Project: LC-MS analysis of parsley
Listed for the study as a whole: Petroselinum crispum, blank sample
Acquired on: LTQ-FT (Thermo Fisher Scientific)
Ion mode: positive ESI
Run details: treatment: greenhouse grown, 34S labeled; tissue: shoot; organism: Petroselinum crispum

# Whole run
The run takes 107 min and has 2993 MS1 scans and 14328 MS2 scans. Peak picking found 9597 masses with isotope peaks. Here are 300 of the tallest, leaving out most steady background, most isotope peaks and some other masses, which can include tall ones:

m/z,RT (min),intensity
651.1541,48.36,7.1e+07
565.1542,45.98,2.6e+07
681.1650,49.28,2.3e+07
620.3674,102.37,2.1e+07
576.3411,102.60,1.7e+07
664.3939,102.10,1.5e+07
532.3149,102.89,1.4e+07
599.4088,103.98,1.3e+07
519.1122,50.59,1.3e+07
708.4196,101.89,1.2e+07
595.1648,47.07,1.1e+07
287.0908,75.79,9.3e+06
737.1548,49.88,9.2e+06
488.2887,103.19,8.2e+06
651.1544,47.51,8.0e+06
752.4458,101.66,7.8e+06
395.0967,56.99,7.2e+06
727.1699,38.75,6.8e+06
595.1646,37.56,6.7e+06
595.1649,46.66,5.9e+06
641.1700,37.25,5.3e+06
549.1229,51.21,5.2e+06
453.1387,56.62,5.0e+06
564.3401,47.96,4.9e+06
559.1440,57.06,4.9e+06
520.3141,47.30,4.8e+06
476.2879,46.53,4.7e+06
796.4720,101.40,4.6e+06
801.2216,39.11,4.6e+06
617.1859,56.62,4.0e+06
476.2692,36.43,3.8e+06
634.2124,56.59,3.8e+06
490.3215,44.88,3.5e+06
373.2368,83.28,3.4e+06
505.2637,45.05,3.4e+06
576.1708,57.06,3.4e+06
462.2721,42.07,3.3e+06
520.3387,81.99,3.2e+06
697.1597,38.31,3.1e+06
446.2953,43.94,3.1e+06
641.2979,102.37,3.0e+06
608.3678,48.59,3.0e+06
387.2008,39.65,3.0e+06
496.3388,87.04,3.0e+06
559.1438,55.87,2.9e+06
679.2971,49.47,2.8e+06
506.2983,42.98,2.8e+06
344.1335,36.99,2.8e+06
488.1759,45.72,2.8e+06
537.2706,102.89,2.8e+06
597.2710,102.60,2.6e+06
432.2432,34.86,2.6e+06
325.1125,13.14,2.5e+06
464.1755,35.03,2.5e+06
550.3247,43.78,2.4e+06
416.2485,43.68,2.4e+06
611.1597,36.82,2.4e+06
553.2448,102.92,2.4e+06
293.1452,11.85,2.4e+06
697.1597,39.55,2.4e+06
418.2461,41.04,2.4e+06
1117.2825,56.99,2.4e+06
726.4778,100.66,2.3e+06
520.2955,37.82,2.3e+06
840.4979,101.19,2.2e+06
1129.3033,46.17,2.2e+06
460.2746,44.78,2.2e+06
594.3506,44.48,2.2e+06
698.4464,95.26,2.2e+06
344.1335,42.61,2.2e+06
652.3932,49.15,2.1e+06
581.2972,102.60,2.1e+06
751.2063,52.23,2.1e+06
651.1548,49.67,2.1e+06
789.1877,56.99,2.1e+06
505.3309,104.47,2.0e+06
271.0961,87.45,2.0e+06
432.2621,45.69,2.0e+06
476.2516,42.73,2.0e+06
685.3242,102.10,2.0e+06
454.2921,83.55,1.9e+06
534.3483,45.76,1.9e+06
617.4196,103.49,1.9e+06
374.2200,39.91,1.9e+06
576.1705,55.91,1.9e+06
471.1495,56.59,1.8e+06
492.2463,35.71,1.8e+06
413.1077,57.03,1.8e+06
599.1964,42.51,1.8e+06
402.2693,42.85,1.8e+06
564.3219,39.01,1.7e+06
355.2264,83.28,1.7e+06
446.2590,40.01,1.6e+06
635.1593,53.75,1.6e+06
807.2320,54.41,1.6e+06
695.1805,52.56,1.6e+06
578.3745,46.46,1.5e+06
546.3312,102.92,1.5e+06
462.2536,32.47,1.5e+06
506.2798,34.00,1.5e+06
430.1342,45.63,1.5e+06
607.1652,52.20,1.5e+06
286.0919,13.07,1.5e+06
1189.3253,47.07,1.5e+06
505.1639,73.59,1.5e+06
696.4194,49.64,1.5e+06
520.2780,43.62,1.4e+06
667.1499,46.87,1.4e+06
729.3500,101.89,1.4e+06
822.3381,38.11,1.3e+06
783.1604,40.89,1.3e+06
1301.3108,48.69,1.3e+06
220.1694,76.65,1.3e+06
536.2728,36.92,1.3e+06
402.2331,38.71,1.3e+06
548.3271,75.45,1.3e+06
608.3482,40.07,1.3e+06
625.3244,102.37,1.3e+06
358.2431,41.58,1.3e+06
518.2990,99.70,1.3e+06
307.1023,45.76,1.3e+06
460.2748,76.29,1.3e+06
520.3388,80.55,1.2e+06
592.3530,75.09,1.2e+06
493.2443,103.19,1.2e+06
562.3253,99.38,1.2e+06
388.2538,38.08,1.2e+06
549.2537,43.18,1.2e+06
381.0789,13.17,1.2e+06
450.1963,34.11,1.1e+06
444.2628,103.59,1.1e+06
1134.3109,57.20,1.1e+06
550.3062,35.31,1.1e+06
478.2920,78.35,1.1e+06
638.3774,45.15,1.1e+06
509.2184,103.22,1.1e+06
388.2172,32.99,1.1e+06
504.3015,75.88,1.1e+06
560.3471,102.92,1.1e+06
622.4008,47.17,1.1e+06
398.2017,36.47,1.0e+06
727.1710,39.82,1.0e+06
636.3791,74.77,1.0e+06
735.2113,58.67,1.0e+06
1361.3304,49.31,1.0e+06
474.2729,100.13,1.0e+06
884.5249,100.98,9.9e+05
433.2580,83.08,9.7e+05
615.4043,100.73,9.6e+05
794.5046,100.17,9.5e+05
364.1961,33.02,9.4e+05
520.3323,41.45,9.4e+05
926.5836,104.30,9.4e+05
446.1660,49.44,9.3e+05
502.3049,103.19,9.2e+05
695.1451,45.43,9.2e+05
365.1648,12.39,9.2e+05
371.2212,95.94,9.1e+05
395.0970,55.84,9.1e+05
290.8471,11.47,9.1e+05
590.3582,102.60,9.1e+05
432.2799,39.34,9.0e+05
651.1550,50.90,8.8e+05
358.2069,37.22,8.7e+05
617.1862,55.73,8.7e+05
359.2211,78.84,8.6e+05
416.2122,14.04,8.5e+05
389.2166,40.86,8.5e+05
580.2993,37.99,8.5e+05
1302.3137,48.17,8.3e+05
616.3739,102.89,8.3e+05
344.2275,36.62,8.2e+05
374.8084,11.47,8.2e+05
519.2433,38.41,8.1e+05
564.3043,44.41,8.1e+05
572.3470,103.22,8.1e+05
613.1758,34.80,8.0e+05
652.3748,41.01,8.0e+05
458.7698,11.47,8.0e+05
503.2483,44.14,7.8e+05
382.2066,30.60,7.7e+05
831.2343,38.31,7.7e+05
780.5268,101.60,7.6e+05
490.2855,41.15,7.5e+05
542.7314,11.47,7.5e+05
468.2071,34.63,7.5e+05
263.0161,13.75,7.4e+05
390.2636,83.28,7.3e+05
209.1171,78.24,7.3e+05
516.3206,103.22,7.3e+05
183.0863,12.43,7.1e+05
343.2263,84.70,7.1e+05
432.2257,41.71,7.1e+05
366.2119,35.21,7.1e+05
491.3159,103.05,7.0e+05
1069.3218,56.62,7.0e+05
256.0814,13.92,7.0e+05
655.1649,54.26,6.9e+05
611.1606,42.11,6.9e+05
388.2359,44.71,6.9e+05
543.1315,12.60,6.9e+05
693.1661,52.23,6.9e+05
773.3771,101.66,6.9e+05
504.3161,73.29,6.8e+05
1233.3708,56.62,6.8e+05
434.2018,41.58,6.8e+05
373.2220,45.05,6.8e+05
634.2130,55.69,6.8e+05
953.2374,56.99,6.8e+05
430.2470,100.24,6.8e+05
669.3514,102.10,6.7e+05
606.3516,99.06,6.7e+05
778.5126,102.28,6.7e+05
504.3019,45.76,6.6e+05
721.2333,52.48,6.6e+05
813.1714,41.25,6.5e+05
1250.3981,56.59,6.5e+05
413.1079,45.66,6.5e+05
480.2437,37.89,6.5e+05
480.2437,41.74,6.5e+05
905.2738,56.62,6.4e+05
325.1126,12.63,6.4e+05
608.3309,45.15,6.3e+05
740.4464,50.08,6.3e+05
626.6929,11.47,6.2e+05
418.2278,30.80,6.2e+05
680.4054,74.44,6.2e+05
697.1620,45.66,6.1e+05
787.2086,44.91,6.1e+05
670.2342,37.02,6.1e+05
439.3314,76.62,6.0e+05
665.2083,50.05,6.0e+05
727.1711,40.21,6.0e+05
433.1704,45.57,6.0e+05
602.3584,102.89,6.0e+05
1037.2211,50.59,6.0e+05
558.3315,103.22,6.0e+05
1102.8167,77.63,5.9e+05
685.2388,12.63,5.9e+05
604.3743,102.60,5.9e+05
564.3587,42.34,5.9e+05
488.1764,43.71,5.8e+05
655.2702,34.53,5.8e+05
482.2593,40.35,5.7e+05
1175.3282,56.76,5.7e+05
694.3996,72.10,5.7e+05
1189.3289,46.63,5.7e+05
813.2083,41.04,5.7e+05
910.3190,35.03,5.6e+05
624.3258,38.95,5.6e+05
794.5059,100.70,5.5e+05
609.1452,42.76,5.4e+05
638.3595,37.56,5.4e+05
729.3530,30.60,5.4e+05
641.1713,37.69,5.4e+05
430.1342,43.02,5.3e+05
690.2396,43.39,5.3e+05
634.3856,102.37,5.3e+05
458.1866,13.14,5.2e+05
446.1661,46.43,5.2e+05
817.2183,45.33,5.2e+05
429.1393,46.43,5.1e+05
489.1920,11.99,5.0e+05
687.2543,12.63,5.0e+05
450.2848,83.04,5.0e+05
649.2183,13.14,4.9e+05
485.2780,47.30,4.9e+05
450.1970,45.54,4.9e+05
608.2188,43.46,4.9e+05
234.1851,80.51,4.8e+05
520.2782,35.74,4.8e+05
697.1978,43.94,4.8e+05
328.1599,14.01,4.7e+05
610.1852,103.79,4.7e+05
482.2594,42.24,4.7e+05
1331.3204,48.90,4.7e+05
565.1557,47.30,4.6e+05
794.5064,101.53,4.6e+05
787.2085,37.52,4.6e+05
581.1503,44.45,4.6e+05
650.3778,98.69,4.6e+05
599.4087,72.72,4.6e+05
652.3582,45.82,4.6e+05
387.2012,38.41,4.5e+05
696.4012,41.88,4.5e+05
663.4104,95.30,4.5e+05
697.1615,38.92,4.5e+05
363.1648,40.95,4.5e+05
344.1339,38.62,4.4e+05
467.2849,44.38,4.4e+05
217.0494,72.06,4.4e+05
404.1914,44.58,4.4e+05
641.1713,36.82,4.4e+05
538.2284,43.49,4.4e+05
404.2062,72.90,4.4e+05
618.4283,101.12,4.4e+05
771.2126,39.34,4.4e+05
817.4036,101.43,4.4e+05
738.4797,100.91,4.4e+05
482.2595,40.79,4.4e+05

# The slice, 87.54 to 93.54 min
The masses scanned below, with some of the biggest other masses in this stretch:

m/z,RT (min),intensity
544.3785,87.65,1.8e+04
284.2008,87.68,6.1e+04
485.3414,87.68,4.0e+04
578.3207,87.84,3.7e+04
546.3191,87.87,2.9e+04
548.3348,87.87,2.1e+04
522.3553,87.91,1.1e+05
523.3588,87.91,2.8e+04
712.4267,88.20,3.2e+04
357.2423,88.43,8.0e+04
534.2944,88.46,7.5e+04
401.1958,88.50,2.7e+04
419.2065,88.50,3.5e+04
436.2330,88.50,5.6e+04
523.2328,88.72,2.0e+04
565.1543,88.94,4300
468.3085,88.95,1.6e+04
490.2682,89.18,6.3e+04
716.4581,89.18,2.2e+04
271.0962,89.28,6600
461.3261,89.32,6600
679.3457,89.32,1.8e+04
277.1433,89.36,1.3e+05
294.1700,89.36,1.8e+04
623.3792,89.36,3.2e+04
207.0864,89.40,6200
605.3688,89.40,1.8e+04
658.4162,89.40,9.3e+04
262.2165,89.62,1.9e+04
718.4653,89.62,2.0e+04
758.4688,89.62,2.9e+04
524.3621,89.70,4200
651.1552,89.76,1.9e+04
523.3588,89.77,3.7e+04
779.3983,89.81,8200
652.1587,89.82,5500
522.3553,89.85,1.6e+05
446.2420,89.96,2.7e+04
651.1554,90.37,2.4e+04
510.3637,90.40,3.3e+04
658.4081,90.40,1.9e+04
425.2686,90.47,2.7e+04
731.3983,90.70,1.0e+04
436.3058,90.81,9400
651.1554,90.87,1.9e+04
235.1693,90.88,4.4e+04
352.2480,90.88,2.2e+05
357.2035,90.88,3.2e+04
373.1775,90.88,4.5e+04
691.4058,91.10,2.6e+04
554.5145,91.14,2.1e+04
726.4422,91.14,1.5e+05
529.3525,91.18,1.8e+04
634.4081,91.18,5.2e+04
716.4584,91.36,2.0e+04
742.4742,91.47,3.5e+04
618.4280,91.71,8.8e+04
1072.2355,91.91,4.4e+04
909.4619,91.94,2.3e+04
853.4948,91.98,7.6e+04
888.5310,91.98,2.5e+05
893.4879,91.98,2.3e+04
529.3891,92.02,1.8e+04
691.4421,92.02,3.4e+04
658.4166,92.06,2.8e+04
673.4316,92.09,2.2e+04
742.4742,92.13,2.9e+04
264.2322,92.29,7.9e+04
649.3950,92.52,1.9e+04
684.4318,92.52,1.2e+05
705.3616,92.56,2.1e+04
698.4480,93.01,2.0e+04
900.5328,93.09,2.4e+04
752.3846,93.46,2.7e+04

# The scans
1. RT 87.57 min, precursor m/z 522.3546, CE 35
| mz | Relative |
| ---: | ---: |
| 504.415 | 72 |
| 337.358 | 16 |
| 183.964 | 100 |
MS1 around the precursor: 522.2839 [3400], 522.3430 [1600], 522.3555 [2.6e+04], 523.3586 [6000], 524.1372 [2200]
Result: Tentative composition C26H53NO7P+.
Assigned peaks:
183.964 C2H3NO7P+

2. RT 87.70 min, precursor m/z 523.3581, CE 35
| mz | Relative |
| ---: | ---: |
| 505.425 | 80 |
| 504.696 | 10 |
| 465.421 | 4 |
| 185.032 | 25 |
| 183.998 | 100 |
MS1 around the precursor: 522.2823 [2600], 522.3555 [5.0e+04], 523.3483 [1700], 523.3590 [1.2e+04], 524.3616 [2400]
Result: Tentative composition C26H53NO7P+. The selected precursor is its M+1 isotope peak.

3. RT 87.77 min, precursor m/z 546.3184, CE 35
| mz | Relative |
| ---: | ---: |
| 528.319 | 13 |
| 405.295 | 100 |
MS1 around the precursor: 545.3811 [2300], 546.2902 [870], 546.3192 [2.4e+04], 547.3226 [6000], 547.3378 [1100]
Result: Tentative composition C27H49NO8P+. This scan alone may not settle the call.

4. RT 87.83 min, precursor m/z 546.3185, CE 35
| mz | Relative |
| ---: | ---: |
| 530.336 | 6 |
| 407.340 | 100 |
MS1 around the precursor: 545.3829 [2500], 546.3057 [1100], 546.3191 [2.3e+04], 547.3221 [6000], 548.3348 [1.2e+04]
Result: A weak lead: PE 22:3, C27H48NO8P, [M+H]+. This scan alone may not settle the call.
Assigned peaks:
407.340 C25H45NO3+•

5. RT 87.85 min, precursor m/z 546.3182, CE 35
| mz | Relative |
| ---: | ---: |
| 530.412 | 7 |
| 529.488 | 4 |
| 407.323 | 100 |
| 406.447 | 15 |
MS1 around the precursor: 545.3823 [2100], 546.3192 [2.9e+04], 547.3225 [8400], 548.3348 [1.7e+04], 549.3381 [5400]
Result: Tentative composition C27H49NO8P+. This scan alone may not settle the call.

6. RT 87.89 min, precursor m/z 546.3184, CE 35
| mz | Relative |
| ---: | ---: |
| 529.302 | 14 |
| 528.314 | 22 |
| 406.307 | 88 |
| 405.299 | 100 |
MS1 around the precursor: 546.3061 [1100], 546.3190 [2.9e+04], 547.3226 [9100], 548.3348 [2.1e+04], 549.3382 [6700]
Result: A weak lead: PE 22:3, C27H48NO8P, [M+H]+.
Assigned peaks:
405.299 C25H41O4+
406.307 C21H45NO4P+

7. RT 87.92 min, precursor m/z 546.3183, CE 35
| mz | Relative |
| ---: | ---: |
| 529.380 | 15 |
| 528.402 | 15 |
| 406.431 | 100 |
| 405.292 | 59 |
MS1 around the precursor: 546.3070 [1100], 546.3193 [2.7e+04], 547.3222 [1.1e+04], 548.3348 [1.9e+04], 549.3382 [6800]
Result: Tentative composition C27H49NO8P+. This scan alone may not settle the call. Much of the strong signal is not assigned to this ion.

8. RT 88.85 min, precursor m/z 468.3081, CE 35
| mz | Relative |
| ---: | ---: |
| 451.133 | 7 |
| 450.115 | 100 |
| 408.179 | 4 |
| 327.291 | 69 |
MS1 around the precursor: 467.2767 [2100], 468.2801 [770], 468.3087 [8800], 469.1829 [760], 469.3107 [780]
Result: LPE 17:0, C22H46NO7P, [M+H]+; lysophosphatidylethanolamine by its class-specific fragments.
Assigned peaks:
327.291 C20H39O3+

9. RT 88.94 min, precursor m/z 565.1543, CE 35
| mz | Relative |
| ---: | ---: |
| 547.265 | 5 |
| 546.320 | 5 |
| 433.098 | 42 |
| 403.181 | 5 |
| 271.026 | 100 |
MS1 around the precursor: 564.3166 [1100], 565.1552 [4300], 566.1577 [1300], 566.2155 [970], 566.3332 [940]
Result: Formula candidates: C20H30N4O13P+, score 0.11.

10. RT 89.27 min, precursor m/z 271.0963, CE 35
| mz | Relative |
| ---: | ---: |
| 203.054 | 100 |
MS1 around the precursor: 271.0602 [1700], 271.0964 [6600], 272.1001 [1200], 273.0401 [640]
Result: Ion formula C16H15O4+; adduct and structure open. This scan alone may not settle the call. Much of the strong signal is not assigned to this ion.

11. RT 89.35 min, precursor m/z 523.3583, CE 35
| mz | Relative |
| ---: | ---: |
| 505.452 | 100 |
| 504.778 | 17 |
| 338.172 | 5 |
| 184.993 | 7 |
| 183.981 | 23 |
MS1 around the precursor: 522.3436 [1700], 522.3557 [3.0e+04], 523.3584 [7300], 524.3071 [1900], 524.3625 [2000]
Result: Tentative composition C26H53NO7P+. The selected precursor is its M+1 isotope peak.

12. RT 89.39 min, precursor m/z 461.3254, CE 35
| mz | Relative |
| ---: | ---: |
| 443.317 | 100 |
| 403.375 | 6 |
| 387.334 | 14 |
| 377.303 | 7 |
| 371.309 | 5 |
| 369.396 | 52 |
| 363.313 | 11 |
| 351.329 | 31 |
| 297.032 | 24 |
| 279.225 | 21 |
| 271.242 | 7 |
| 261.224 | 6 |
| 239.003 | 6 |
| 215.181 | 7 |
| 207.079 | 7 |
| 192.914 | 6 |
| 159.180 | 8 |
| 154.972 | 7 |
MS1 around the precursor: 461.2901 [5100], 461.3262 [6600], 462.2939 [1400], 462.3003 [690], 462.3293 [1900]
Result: Tentative composition C28H45O5+. Much of the strong signal is not assigned to this ion.

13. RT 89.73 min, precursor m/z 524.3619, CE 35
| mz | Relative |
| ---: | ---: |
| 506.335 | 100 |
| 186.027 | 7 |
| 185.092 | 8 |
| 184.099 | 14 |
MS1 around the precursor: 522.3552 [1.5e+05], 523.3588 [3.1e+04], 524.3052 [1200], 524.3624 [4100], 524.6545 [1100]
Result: Tentative composition C26H53NO7P+. The selected precursor is its M+2 isotope peak.

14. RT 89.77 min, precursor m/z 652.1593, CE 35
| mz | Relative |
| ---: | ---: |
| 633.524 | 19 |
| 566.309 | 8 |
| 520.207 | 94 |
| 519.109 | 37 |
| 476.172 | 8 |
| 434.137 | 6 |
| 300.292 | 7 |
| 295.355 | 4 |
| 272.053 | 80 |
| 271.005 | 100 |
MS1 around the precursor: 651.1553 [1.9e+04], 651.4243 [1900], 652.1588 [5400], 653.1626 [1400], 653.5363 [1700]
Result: Tentative composition C29H31O17+. The selected precursor is its M+1 isotope peak.

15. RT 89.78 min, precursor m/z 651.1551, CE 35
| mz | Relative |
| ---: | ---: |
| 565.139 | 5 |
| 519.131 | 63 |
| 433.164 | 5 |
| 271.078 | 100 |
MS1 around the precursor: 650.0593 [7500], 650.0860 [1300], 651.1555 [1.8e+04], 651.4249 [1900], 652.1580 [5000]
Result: Ion formula C29H31O17+; adduct and structure open. This scan alone may not settle the call.

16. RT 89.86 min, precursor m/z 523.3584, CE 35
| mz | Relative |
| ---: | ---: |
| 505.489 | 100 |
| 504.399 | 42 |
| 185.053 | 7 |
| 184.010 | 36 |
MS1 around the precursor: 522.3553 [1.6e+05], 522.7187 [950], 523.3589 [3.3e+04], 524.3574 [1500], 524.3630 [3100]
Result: Ion formula C26H53NO7P+; adduct and structure open. The selected precursor is its M+1 isotope peak.

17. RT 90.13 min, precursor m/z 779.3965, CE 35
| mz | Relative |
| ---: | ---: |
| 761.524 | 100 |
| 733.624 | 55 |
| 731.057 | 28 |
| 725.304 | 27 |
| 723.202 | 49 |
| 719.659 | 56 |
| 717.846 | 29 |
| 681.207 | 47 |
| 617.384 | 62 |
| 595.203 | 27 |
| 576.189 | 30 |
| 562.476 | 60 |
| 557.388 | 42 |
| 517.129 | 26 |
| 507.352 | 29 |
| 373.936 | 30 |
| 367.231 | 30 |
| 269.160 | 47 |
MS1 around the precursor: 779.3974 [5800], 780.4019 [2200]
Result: Tentative composition C42H60NaO12+. Much of the strong signal is not assigned to this ion.

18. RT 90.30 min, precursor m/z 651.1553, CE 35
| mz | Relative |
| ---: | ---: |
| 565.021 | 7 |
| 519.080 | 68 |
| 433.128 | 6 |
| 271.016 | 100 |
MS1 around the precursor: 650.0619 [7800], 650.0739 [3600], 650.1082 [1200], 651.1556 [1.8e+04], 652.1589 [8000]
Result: Ion formula C29H31O17+; adduct and structure open. This scan alone may not settle the call.

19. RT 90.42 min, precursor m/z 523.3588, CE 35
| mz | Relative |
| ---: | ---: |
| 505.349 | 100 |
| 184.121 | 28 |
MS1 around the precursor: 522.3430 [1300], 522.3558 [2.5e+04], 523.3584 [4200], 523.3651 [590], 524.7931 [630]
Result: Tentative composition C26H53NO7P+. The selected precursor is its M+1 isotope peak.

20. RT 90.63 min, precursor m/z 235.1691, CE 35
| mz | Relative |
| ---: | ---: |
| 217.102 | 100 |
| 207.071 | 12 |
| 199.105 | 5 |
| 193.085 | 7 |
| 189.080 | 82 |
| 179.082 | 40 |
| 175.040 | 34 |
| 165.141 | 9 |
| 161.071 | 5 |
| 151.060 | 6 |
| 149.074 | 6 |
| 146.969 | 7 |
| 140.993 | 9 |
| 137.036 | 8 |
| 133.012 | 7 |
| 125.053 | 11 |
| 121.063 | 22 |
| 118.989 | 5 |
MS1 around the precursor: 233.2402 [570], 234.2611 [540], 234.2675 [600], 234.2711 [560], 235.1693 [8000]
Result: Ion formula C15H23O2+; adduct and structure open. This scan alone may not settle the call. Much of the strong signal is not assigned to this ion.

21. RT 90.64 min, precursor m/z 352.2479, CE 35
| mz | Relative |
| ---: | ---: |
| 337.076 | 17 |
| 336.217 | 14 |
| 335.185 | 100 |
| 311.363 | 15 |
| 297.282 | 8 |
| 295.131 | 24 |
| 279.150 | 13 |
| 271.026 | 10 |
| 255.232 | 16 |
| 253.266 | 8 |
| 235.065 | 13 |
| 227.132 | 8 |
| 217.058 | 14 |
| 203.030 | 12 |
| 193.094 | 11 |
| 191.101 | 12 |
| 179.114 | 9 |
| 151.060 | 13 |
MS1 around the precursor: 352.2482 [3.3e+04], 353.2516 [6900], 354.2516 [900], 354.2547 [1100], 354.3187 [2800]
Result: Tentative composition C20H34NO4+. Much of the strong signal is not assigned to this ion.

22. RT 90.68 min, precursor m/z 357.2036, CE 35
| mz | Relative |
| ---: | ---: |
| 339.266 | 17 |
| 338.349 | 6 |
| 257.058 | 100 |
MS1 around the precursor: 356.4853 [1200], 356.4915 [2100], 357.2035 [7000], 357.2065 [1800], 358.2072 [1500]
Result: Elutes with scan 21, and the two masses fit one molecule, C20H30O4, as [M+NH4]+ there and [M+Na]+ here. That would make the ion C20H30NaO4+.

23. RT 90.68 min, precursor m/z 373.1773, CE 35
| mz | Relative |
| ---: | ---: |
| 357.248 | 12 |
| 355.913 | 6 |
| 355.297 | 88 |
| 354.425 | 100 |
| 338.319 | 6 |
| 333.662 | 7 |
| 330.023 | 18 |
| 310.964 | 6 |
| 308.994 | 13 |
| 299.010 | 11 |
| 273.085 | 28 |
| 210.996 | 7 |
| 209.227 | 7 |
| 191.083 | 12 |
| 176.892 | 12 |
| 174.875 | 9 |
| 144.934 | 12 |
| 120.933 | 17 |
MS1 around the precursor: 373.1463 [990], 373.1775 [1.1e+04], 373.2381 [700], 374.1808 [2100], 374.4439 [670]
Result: Elutes with scan 21, and together they fit one molecule, C20H30O4, as [M+NH4]+ there and [M+K]+ here. That would make the ion C20H30KO4+.

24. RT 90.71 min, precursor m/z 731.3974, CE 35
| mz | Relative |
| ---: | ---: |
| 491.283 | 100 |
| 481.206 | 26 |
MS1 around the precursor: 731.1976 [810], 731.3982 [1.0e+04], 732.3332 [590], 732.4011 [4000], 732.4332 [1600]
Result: Tentative composition C38H60NaO12+.
Assigned peaks:
491.283 C22H44NaO10+

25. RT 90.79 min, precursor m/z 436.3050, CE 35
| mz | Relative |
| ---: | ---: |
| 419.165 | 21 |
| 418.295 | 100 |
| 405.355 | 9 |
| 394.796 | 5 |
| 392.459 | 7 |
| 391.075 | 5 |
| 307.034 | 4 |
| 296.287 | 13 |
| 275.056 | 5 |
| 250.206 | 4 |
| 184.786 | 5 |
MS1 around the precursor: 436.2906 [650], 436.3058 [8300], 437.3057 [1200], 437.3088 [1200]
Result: Tentative composition C25H42NO5+.
Assigned peaks:
418.295 C25H40NO4+ loss of H2O

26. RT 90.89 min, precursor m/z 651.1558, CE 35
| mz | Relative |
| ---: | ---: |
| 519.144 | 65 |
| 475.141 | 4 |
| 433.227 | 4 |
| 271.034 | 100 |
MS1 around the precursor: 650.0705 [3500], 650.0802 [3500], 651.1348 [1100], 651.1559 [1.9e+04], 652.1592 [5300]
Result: Ion formula C29H31O17+; adduct and structure open. This scan alone may not settle the call. Much of the strong signal is not assigned to this ion.

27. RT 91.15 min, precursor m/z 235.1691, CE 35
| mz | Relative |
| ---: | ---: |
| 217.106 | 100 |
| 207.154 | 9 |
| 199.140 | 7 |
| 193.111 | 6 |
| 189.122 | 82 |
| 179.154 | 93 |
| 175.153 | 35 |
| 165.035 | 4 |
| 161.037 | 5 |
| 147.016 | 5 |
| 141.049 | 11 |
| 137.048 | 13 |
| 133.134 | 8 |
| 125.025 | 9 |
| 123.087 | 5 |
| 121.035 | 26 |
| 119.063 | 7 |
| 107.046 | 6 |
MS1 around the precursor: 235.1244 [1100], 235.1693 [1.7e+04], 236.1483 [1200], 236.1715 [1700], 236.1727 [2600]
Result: Tentative composition C15H23O2+. This spectrum alone may not be enough to confirm it. Much of the strong signal is not assigned to this ion.

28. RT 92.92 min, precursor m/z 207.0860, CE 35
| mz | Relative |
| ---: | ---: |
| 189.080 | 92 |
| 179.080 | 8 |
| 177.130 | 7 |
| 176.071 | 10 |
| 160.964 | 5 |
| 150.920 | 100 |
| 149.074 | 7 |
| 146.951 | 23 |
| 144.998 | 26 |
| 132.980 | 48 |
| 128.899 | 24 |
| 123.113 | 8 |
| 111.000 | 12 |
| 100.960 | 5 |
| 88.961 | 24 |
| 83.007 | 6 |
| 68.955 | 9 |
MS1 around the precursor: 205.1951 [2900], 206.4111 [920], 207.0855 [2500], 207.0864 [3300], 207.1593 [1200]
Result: Ion formula C8H15O6+; adduct and structure open. This scan alone may not settle the call. Much of the strong signal is not assigned to this ion. The spectrum may be mixed.

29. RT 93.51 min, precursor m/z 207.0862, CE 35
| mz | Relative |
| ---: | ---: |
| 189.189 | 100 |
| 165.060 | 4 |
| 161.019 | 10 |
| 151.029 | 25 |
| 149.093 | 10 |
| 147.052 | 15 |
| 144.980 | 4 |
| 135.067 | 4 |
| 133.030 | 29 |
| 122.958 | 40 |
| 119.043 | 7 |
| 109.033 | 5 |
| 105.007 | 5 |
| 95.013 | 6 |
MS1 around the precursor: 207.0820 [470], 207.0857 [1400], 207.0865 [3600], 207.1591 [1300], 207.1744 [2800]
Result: No confident match or formula. The spectrum may be mixed.

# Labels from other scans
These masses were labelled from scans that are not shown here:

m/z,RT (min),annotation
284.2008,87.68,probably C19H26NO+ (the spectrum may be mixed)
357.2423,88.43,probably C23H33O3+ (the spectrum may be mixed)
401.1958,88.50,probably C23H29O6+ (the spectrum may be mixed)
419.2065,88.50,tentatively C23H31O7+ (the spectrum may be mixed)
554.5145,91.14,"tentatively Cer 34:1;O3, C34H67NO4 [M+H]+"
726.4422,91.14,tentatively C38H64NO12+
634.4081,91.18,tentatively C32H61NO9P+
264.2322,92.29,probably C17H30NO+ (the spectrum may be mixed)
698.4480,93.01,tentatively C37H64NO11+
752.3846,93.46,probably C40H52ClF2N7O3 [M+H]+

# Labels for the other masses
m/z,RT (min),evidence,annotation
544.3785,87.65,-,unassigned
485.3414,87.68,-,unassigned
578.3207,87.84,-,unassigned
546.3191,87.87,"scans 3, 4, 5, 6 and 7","tentatively PE 22:3, C27H48NO8P [M+H]+"
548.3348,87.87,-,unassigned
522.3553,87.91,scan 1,tentatively C26H53NO7P+
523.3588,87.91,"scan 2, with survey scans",probably an isotope peak of 522.3553
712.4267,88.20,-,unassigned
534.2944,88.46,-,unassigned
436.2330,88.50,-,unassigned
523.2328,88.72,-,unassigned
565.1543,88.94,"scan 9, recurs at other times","unassigned (perhaps background, or a peak's tail)"
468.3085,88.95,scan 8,"LPE 17:0, C22H46NO7P [M+H]+"
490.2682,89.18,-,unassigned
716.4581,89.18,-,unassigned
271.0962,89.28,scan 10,probably C16H15O4+ (the spectrum may be mixed)
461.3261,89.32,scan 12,tentatively C28H45O5+ (the spectrum may be mixed)
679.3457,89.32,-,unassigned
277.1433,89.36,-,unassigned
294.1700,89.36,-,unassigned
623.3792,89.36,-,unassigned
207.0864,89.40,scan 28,probably C8H15O6+ (the spectrum may be mixed)
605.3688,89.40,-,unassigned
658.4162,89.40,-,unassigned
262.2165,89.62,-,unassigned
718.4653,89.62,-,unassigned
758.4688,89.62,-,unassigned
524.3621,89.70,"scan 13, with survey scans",probably an isotope peak of 522.3553
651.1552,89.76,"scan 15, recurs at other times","probably C29H31O17+ (perhaps background, or a peak's tail)"
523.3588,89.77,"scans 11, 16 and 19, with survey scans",probably an isotope peak of 522.3553
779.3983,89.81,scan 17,tentatively C42H60NaO12+ (the spectrum may be mixed)
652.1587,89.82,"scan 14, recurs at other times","perhaps an isotope peak of C29H31O17+ (perhaps background, or a peak's tail)"
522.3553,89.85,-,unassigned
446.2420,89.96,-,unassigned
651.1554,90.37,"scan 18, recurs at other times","probably C29H31O17+ (perhaps background, or a peak's tail)"
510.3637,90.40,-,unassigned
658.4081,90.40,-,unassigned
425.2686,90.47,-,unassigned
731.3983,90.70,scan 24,tentatively C38H60NaO12+
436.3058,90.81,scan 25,tentatively C25H42NO5+
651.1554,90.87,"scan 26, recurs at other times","probably C29H31O17+ (the spectrum may be mixed) (perhaps background, or a peak's tail)"
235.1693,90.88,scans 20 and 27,probably C15H23O2+ (the spectrum may be mixed)
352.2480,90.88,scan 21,"tentatively C20H34NO4+ (the spectrum may be mixed), which with 357.2035 and 373.1775 fits [M+NH4]+ of C20H30O4"
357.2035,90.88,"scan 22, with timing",probably [M+Na]+ of the molecule that gives 352.2480 (tentatively C20H30O4)
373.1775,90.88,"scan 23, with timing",probably [M+K]+ of the molecule that gives 352.2480 (tentatively C20H30O4)
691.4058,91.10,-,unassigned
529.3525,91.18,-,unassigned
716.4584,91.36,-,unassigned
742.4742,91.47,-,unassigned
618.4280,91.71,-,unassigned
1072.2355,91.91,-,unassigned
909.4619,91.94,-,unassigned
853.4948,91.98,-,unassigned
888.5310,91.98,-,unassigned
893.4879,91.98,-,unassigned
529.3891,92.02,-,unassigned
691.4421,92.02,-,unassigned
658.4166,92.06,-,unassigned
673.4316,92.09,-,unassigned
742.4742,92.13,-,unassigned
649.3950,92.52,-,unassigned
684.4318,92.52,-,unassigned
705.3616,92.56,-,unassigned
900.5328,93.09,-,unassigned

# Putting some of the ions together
- At 90.88 min, 3 masses probably come from one molecule, C20H30O4: 352.2480 [M+NH4]+, 357.2035 [M+Na]+ and 373.1775 [M+K]+.